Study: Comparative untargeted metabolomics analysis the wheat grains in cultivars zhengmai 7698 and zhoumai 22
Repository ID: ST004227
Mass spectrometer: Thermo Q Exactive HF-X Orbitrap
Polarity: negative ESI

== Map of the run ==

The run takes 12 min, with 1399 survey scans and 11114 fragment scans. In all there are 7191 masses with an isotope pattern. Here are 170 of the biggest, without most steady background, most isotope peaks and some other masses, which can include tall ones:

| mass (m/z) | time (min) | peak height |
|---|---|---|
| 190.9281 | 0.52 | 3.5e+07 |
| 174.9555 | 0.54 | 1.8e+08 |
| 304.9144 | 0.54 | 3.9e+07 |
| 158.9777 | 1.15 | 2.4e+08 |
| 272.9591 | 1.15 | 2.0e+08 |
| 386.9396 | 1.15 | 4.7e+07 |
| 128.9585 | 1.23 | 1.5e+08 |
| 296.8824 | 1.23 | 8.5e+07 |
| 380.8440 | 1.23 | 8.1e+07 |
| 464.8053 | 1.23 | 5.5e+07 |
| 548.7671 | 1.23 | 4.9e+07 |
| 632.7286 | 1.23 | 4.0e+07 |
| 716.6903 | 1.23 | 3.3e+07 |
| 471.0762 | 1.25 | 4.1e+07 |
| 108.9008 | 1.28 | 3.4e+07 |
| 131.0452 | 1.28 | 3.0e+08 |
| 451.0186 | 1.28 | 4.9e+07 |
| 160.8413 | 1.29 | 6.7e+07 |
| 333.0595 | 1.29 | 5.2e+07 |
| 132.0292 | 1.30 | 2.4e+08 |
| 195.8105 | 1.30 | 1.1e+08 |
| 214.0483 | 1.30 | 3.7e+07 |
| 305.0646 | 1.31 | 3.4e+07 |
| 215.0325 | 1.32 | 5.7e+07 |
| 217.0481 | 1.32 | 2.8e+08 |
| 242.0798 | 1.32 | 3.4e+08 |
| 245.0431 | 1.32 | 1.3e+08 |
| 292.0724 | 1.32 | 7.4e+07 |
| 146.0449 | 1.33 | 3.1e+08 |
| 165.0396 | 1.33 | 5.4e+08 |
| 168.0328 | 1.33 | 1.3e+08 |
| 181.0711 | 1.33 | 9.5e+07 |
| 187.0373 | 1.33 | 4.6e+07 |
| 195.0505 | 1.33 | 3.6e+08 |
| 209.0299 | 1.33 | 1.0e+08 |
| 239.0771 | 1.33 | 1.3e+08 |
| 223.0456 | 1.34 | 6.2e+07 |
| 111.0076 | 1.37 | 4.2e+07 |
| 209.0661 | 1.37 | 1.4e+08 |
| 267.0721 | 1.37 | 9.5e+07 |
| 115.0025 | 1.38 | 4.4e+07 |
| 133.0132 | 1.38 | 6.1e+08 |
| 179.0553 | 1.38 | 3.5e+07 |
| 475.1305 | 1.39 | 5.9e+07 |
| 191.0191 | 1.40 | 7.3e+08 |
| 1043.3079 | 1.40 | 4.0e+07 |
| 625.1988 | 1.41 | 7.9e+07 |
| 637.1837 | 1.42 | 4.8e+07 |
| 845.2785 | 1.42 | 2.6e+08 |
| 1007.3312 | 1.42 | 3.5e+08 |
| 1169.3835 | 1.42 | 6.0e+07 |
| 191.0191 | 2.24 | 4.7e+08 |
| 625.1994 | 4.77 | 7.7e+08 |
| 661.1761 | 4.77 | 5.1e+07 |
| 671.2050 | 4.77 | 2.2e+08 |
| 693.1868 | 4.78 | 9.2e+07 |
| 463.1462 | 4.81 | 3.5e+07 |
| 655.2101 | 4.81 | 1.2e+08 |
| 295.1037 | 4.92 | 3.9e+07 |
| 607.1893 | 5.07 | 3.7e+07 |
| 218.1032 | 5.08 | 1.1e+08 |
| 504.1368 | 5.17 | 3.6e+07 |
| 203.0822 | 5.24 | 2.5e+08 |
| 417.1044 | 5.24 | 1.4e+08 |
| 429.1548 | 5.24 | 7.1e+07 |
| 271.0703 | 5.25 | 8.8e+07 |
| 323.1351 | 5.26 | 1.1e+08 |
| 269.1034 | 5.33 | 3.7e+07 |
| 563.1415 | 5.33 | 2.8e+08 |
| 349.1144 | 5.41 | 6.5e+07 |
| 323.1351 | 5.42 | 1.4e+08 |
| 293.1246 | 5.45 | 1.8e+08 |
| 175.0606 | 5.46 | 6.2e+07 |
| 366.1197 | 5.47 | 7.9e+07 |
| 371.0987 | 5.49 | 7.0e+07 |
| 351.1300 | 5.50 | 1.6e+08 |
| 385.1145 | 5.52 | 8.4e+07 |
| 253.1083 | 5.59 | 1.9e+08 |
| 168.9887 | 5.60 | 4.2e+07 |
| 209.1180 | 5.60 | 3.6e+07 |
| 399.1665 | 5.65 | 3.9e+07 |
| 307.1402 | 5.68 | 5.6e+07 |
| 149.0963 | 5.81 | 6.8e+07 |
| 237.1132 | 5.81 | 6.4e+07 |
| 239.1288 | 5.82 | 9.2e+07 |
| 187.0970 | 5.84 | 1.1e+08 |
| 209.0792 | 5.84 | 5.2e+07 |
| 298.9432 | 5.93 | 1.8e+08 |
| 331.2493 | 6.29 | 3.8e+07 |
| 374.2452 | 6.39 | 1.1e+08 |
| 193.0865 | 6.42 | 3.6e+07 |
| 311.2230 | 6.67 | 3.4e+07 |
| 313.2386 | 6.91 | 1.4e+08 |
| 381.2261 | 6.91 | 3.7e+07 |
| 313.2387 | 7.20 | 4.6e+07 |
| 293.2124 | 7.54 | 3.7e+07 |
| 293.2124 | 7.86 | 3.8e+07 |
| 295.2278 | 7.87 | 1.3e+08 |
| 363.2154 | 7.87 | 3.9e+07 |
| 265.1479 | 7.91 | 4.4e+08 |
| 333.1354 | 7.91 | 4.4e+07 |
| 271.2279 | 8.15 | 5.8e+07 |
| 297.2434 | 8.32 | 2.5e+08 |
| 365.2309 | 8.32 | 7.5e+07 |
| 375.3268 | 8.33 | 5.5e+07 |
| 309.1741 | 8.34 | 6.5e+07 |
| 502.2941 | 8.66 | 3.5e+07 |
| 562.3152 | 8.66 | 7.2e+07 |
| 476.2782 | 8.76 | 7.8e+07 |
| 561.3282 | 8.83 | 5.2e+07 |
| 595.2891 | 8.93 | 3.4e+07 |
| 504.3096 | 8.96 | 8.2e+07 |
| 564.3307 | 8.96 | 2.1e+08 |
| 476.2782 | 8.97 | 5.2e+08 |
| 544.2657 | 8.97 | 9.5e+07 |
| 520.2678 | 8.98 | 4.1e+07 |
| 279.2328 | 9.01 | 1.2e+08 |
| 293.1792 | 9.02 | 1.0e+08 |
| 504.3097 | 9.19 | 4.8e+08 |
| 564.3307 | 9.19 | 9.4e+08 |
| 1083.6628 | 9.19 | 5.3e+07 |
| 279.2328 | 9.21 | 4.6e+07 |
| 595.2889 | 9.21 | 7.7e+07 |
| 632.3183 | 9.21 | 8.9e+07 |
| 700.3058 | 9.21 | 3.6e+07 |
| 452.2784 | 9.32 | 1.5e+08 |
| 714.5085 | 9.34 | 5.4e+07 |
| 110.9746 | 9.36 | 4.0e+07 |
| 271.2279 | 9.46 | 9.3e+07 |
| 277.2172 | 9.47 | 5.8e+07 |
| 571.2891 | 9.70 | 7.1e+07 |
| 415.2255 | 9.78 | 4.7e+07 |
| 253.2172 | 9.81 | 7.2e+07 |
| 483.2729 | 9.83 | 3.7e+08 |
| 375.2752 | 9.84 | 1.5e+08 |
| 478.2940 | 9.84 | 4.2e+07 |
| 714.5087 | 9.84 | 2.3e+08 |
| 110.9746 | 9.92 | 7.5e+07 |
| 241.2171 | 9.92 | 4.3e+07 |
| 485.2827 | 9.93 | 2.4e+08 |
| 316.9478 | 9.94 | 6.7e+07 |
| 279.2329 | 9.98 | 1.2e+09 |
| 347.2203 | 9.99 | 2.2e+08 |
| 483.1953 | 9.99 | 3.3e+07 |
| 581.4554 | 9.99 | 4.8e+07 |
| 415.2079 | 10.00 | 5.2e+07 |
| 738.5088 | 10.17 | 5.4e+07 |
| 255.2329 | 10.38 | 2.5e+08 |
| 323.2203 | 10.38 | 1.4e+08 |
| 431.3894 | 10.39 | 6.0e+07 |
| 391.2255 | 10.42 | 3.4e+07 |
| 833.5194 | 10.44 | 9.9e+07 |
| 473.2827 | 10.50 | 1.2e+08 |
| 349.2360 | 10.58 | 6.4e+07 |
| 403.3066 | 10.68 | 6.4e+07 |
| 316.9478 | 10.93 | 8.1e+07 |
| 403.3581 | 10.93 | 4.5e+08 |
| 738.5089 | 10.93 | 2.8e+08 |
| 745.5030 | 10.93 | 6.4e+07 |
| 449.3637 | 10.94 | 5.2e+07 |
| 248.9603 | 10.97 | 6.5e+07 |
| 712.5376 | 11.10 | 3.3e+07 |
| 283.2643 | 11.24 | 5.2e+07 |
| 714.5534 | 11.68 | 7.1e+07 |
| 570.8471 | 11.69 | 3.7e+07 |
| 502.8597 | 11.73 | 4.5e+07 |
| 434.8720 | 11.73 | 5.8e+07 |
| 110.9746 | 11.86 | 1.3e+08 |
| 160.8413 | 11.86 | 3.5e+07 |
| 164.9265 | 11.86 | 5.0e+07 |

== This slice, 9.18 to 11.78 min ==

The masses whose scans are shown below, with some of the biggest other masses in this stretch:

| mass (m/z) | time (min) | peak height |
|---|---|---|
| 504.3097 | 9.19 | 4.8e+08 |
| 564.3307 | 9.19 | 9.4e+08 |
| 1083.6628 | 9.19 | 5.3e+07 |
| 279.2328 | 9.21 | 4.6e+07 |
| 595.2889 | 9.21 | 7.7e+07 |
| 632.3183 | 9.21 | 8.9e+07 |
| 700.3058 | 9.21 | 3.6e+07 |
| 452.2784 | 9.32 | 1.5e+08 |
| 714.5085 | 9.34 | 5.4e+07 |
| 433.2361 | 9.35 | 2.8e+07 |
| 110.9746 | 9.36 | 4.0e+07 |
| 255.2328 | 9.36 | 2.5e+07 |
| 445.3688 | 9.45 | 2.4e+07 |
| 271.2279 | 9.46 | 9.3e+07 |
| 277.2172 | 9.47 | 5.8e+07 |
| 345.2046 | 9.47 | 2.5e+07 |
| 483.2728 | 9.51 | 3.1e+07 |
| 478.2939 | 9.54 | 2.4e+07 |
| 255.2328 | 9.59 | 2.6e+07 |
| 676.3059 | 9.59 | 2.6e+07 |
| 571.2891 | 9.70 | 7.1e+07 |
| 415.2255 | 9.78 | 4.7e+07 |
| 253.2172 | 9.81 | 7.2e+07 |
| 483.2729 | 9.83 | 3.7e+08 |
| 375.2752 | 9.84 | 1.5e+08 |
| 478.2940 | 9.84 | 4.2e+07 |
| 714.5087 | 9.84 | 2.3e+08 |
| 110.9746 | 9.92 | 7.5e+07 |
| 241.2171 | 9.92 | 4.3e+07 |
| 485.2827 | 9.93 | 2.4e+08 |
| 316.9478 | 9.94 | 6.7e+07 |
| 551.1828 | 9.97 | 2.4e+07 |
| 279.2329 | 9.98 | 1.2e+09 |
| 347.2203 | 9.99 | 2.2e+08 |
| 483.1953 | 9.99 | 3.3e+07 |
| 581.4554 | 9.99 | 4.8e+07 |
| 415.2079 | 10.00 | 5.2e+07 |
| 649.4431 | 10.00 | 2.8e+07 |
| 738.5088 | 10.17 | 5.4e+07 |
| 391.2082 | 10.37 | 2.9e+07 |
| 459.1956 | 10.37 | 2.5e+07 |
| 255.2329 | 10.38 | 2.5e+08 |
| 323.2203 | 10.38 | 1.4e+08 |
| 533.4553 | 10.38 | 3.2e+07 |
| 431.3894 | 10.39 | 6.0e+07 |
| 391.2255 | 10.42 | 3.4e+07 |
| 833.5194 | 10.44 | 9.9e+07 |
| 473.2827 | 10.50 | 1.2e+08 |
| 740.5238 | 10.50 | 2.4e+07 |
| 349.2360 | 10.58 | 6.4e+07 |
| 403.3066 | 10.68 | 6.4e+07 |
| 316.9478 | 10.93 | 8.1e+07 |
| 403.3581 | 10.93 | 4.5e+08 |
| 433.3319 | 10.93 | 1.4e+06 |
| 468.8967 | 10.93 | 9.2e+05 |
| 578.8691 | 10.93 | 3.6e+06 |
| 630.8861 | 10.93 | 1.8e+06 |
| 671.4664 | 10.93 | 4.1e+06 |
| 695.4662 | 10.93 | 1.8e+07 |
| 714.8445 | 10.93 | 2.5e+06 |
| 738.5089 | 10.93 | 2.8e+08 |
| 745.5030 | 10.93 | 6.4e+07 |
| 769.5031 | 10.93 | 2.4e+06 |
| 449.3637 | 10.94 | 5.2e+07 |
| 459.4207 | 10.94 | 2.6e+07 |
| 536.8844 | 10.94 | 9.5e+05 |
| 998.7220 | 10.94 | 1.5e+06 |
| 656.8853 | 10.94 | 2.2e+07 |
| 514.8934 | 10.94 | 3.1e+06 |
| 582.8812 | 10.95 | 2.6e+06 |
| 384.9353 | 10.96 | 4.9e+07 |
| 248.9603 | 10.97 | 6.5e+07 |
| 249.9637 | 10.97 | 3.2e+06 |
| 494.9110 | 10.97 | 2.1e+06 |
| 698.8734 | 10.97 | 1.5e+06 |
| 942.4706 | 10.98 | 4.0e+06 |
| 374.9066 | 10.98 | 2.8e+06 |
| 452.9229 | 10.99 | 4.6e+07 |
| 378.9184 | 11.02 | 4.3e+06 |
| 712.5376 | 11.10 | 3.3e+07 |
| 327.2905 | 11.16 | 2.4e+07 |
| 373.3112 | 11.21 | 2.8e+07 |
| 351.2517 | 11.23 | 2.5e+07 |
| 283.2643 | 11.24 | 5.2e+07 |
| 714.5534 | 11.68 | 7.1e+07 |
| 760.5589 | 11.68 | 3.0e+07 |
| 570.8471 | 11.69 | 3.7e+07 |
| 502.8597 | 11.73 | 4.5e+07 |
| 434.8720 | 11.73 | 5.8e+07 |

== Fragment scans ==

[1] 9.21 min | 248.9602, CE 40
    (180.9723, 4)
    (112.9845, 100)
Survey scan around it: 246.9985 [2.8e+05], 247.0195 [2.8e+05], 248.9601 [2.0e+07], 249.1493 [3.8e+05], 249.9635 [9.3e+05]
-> Reads as salt cluster ion (C4O4F6Na-). (p = 0.97)

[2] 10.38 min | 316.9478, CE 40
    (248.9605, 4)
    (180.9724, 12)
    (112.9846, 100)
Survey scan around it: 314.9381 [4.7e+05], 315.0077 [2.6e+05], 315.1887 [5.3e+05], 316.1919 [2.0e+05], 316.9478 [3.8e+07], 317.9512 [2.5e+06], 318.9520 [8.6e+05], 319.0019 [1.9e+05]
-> Reads as salt cluster ion (C5HO6F6Na2-). (p = 0.95)

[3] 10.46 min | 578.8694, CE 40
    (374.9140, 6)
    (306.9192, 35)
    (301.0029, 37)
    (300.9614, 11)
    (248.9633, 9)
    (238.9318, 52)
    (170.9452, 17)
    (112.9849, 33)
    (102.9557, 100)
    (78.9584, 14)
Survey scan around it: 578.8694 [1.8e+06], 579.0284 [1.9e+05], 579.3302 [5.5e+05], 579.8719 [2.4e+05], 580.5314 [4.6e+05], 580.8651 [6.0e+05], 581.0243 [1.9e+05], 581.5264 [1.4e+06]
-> Reads as inorganic or metal-containing ion. (p = 0.80)

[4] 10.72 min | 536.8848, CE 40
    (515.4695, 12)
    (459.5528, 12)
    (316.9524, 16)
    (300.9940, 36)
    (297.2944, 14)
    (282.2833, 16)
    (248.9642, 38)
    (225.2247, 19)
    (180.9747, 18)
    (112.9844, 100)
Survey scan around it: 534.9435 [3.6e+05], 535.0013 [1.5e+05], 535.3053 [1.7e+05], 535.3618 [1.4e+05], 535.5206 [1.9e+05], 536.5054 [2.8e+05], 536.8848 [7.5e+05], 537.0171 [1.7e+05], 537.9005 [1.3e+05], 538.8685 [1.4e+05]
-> Reads as inorganic or metal-containing ion. (p = 0.80)

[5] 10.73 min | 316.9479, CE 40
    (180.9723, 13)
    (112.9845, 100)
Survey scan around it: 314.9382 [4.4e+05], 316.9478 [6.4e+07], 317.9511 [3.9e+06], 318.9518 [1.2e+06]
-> Reads as salt cluster ion (C5HO6F6Na2-). (p = 0.95)

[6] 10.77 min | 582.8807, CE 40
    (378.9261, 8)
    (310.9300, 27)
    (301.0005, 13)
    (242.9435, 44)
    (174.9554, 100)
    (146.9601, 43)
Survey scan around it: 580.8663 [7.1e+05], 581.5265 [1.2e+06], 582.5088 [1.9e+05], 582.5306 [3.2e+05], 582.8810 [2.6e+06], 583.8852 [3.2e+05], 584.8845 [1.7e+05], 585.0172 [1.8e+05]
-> Reads as inorganic or metal-containing ion. (p = 0.80)

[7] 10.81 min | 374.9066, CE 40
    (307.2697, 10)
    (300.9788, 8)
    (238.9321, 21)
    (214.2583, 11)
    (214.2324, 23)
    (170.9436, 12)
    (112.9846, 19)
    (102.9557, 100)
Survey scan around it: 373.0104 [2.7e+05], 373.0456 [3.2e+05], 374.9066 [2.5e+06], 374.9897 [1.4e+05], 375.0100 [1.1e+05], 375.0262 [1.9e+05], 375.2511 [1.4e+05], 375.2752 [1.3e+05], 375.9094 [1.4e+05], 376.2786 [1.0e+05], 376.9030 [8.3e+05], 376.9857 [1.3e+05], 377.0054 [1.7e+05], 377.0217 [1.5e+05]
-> Reads as inorganic or metal-containing ion. (p = 0.80)

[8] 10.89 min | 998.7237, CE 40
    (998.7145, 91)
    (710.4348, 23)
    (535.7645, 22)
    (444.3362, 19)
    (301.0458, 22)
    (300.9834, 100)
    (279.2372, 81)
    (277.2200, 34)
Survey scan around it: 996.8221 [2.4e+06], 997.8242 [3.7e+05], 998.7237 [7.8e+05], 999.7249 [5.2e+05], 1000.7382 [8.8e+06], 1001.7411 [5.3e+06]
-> Best ion formula, uncertain: C59H101NO9P-.

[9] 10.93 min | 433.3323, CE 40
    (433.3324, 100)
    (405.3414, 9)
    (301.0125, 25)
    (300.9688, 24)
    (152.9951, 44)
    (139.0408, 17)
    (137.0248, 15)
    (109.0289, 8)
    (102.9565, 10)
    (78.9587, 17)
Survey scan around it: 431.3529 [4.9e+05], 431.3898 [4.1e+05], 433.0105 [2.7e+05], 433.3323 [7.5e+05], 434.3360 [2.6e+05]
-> Unassigned.

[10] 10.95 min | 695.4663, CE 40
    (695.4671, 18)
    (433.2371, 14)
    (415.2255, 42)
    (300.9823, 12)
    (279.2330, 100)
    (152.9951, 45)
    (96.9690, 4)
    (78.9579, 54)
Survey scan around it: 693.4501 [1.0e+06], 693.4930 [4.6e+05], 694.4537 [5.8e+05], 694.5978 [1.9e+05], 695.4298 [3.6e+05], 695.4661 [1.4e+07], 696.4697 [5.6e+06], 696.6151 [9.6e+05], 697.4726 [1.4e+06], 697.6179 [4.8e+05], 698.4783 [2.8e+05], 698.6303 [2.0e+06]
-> [M-H]- of PA 18:2_18:2, C39H69O8P (rule-based lipid annotation). Double-bond positions are not determined.
Fragment ions: 695.4671 = C39H68O8P- precursor | 152.9951 = C3H6O5P- | 96.9690 = H2O4P- | 78.9579 = O3P-

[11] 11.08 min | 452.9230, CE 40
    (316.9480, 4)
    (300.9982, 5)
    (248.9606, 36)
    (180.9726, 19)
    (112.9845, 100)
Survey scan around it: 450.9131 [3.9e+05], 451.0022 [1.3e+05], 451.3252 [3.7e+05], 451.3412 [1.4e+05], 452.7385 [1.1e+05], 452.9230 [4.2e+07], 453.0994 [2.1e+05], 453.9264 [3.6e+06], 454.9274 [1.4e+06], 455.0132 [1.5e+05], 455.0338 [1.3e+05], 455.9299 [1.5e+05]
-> Reads as inorganic or metal-containing ion. (p = 0.80)

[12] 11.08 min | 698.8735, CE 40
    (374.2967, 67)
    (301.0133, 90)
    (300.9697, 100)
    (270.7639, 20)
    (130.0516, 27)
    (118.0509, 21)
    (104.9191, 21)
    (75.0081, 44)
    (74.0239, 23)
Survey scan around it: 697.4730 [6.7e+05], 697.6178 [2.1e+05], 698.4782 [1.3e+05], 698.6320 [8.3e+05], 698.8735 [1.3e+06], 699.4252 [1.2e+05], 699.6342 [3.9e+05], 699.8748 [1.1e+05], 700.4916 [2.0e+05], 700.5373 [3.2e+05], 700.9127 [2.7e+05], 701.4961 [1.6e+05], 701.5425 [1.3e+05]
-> Not annotated.

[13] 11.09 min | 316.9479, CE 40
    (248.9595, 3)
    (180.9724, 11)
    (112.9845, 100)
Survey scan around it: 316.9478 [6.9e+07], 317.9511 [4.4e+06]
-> Reads as salt cluster ion (C5HO6F6Na2-). (p = 0.95)

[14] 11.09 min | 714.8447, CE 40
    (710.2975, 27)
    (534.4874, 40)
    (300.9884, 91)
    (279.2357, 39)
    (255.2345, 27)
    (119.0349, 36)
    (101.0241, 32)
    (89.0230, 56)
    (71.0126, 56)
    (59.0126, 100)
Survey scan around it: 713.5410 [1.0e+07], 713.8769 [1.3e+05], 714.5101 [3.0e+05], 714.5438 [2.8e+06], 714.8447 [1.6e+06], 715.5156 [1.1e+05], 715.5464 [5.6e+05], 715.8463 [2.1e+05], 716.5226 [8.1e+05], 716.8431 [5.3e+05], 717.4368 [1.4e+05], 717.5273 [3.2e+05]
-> Unknown. The spectrum may be mixed.

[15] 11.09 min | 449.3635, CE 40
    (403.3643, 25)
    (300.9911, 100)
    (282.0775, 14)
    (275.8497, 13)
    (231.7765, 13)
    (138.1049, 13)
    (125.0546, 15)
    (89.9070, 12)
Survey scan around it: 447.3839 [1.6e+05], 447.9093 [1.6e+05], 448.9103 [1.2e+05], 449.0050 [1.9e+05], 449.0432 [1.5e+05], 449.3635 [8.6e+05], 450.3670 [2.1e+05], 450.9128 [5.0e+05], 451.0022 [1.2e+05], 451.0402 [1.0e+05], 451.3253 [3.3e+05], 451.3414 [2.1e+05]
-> Composition C28H49O4-; not identified further. This ion alone may not settle the call. Some main peaks are unassigned, so the spectrum may be mixed.

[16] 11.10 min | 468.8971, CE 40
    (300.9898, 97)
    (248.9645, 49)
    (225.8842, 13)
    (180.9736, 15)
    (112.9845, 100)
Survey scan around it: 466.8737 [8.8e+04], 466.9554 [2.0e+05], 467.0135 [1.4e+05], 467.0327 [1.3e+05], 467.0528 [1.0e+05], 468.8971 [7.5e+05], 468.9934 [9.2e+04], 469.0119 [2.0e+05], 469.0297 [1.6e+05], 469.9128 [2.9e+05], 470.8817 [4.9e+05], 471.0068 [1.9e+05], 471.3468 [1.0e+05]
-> Reads as inorganic or metal-containing ion. (p = 0.65)

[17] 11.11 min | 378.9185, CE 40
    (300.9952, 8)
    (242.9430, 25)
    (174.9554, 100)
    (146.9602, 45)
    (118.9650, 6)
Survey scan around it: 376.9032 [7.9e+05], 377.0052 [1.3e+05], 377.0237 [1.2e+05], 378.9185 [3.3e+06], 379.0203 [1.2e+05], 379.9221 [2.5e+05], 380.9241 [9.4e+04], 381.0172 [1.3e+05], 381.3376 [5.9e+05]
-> Reads as inorganic or metal-containing ion. (p = 0.80)

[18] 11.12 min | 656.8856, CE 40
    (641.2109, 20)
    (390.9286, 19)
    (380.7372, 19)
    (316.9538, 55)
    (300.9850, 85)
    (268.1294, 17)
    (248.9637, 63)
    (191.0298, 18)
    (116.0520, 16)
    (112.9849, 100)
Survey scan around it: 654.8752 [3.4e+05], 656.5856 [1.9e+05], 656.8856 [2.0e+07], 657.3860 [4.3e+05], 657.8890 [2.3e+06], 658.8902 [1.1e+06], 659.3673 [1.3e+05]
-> Reads as inorganic or metal-containing ion. (p = 0.80)

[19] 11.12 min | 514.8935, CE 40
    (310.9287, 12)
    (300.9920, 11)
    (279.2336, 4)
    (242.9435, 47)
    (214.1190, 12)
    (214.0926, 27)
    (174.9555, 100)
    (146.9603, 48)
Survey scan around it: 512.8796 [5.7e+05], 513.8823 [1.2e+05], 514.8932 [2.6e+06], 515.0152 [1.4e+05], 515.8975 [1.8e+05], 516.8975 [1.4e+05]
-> Reads as inorganic or metal-containing ion. This scan alone may not settle the call. (p = 0.78)

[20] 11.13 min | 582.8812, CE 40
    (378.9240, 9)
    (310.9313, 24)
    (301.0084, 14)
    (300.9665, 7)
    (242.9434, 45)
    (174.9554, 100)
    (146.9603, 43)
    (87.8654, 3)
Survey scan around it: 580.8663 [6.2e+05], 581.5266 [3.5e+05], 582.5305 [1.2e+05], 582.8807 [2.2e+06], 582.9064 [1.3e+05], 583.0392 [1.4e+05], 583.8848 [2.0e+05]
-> Reads as inorganic or metal-containing ion. (p = 0.80)

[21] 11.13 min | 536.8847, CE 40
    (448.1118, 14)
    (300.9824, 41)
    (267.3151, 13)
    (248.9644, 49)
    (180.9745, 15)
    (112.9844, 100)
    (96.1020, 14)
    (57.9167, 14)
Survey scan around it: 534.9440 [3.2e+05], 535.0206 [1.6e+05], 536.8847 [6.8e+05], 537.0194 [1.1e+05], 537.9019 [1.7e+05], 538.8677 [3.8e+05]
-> Reads as inorganic or metal-containing ion. (p = 0.80)

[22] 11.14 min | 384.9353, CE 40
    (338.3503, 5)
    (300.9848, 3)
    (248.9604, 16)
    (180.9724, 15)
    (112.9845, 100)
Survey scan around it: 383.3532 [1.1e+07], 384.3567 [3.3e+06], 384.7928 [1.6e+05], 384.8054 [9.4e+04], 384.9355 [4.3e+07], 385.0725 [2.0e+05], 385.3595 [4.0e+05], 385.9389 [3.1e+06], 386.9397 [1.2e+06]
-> Reads as salt cluster ion (C6O6F9Na2-). (p = 0.96)

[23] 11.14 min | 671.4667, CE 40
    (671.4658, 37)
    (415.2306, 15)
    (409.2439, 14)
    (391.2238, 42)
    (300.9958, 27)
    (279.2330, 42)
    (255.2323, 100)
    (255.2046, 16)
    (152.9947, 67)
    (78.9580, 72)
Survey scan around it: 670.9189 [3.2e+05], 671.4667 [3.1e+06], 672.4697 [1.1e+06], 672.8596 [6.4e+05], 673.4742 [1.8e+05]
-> Fragments are those of a phosphatidic acid. Mass fits PA 16:0_18:2, C37H69O8P, as [M-H]-.
Fragment ions: 671.4658 = C37H68O8P- precursor | 391.2238 = C19H36O6P- | 152.9947 = C3H6O5P- | 78.9580 = O3P-

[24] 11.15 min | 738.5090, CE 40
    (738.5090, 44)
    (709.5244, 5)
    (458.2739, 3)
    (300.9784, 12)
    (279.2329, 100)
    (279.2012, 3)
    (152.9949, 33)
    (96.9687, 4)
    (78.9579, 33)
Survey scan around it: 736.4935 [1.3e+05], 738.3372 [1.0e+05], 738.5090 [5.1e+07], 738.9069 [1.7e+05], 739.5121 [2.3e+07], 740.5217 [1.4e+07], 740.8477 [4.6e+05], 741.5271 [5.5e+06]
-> Best ion formula, uncertain: C39H74NNaO8P-. This ion alone may not settle the call.

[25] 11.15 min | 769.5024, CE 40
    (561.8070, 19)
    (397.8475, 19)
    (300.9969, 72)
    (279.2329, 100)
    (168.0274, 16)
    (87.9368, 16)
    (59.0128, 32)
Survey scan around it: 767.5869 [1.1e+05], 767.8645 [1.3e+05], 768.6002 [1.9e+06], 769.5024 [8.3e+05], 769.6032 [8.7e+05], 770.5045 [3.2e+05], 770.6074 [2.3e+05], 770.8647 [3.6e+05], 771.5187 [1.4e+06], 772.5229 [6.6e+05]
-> Best ion formula, uncertain: C42H74O10P-. The spectrum may be mixed.

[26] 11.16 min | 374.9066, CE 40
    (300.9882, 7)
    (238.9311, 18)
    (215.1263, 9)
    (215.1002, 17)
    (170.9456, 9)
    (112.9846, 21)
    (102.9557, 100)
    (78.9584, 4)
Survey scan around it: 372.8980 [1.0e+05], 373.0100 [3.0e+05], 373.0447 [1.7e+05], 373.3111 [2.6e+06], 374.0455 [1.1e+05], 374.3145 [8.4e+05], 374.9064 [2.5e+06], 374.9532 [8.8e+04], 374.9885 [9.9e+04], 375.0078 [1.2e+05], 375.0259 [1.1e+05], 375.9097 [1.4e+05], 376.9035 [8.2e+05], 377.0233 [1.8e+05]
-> Reads as salt cluster ion (C5H5O10ClNa5-). This scan alone may not settle the call. (p = 0.95)

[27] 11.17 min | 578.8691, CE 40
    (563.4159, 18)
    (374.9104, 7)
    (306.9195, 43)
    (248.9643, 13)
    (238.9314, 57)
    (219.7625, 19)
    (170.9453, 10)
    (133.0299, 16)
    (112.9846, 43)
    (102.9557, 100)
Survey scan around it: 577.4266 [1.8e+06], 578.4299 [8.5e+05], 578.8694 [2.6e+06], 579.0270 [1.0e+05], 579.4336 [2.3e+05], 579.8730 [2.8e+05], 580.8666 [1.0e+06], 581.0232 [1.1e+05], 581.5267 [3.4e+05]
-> Reads as inorganic or metal-containing ion. (p = 0.80)

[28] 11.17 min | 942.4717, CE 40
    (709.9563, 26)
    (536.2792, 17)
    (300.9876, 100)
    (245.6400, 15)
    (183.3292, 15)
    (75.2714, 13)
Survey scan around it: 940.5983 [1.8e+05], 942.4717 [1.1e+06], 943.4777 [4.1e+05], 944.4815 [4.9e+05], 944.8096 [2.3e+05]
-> Tentatively midecamycin acetate, CCC(=O)OC1CC(=O)OC(C)CC=CC=CC(OC(C)=O)C(C)CC(CC=O)C(OC2OC(C)C(OC3CC(C)(OC(C)=O)C(OC(=O)CC)C(C)O3)C(N(C)C)C2O)C1OC or a related isomer (C45H71NO17, [M+HCOO]-). (p = 0.58).
Fragment ions: 536.2792 = C25H44O12-•
Ranked candidates for C45H71NO17 [M+HCOO]-: midecamycin acetate, CCC(=O)OC1CC(=O)OC(C)CC=CC=CC(OC(C)=O)C(C)CC(CC=O)C(OC2OC(C)C(OC3CC(C)(OC(C)=O)C(OC(=O)CC)C(C)O3)C(N(C)C)C2O)C1OC (0.37) | something else (0.63)

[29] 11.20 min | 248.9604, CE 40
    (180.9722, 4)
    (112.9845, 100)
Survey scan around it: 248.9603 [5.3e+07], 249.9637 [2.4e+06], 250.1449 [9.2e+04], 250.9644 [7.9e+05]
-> Reads as salt cluster ion (C4O4F6Na-). (p = 0.97)

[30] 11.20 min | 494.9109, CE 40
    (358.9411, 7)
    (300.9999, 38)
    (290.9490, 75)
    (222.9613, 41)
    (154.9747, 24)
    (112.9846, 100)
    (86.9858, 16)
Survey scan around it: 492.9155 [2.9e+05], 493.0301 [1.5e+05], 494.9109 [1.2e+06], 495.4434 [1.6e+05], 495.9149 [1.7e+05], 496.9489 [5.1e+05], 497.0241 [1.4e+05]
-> Reads as inorganic or metal-containing ion. (p = 0.80)

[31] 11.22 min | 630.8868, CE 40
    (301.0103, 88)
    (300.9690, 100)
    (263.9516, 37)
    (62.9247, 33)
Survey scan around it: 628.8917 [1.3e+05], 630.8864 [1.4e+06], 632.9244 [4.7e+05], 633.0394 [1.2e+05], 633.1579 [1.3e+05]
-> Reads as inorganic or metal-containing ion. (p = 0.65)

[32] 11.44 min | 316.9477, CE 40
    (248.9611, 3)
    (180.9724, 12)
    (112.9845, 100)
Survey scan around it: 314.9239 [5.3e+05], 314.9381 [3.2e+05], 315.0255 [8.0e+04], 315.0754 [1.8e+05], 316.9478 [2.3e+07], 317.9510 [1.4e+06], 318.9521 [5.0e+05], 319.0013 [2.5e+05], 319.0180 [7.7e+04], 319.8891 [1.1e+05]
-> Reads as salt cluster ion (C5HO6F6Na2-). (p = 0.95)

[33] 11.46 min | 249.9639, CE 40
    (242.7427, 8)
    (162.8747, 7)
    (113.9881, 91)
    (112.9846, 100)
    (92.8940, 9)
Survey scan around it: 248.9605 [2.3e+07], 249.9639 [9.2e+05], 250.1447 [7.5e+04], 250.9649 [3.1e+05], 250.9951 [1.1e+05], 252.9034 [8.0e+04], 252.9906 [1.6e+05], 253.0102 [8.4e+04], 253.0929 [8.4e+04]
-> Reads as inorganic or metal-containing ion. (p = 0.65)

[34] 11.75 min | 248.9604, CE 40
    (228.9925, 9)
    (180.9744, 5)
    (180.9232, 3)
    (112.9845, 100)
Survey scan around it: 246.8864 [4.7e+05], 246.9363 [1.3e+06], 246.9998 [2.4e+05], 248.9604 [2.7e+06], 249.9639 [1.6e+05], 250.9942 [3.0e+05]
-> Reads as salt cluster ion (C4O4F6Na-). (p = 0.97)

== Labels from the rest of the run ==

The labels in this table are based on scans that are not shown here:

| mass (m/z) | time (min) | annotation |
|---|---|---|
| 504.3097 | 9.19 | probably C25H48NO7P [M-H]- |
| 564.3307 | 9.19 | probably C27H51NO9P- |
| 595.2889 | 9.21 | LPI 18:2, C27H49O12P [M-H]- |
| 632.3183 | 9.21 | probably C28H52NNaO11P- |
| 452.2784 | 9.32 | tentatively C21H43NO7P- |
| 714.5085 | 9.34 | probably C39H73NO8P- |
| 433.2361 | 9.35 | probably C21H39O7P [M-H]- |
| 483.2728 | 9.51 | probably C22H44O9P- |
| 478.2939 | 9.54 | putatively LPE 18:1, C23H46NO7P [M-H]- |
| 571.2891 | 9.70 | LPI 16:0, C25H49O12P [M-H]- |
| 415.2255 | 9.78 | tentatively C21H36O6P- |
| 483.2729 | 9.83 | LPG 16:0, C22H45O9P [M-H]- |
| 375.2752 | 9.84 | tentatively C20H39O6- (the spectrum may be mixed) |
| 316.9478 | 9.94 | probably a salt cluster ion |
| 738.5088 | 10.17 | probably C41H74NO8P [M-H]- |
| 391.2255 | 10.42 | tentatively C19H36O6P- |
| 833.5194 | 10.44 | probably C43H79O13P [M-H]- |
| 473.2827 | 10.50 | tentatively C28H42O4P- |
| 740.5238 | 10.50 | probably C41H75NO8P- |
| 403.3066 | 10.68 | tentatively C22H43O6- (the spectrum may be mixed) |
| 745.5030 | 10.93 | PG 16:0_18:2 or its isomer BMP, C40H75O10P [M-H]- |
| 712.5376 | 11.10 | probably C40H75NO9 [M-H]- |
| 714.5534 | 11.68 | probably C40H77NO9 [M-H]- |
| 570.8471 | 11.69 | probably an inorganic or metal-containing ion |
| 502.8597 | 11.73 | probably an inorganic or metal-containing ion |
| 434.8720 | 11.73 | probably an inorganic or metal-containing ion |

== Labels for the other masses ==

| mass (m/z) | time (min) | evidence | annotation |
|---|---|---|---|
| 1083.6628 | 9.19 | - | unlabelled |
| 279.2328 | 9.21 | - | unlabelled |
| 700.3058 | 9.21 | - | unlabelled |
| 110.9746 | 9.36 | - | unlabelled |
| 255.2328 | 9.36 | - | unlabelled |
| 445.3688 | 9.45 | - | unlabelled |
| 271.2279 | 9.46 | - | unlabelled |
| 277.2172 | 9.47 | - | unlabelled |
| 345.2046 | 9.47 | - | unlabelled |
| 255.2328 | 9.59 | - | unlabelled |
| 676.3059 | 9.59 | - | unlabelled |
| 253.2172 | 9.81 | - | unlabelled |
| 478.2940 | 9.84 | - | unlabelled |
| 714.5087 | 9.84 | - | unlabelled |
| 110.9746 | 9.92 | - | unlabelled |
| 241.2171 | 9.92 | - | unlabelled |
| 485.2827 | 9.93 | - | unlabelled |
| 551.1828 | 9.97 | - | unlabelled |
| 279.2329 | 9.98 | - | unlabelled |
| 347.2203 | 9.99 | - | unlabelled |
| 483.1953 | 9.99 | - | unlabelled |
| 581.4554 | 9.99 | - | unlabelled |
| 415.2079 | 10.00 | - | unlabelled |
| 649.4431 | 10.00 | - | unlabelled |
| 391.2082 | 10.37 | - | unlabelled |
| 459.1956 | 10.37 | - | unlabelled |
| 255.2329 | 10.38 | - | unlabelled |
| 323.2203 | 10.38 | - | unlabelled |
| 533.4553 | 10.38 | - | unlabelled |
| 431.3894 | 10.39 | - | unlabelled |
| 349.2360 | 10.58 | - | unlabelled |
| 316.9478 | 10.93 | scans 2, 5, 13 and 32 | probably a salt cluster ion |
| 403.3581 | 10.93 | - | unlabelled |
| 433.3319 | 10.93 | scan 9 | unlabelled |
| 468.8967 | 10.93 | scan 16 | probably an inorganic or metal-containing ion |
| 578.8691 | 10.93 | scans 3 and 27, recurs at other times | probably an inorganic or metal-containing ion (perhaps background, or a peak's tail) |
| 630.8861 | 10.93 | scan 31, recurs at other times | probably an inorganic or metal-containing ion (perhaps background, or a peak's tail) |
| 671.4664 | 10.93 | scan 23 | PA 16:0_18:2, C37H69O8P [M-H]- |
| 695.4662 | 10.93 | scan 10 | PA 18:2_18:2, C39H69O8P [M-H]- |
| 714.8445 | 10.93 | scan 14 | unlabelled |
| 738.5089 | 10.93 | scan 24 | tentatively C39H74NNaO8P- |
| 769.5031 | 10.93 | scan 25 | tentatively C42H74O10P- (the spectrum may be mixed) |
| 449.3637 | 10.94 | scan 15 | probably C28H49O4- (the spectrum may be mixed) |
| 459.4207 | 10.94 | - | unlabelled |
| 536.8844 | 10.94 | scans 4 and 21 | probably an inorganic or metal-containing ion |
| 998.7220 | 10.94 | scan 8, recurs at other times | tentatively C59H101NO9P- (perhaps background, or a peak's tail) |
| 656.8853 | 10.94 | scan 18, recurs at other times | probably an inorganic or metal-containing ion (perhaps background, or a peak's tail) |
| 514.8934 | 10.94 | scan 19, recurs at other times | probably an inorganic or metal-containing ion (perhaps background, or a peak's tail) |
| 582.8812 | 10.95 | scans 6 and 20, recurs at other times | probably an inorganic or metal-containing ion (perhaps background, or a peak's tail) |
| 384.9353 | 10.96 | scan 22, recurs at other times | probably a salt cluster ion (perhaps background, or a peak's tail) |
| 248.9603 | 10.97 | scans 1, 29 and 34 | probably a salt cluster ion |
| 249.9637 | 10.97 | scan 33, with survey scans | probably an isotope peak of 248.9603 |
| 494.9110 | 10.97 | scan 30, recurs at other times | probably an inorganic or metal-containing ion (perhaps background, or a peak's tail) |
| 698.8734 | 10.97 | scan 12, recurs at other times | unlabelled (perhaps background, or a peak's tail) |
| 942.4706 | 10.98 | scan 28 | tentatively midecamycin acetate or an isomer, C45H71NO17 [M+HCOO]- |
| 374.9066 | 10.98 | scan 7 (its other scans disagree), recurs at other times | probably an inorganic or metal-containing ion (perhaps background, or a peak's tail) |
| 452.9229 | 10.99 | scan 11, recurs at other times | probably an inorganic or metal-containing ion (perhaps background, or a peak's tail) |
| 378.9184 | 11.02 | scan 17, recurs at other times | probably an inorganic or metal-containing ion (perhaps background, or a peak's tail) |
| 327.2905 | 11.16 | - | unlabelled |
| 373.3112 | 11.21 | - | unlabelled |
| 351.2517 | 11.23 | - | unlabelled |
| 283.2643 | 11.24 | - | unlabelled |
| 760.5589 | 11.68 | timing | probably [M+HCOO]- of the molecule that gives 714.5534 (C40H77NO9) |

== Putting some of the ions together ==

- At 11.68 min, 2 masses probably come from one molecule, C40H77NO9: 714.5534 [M-H]- and 760.5589 [M+HCOO]-.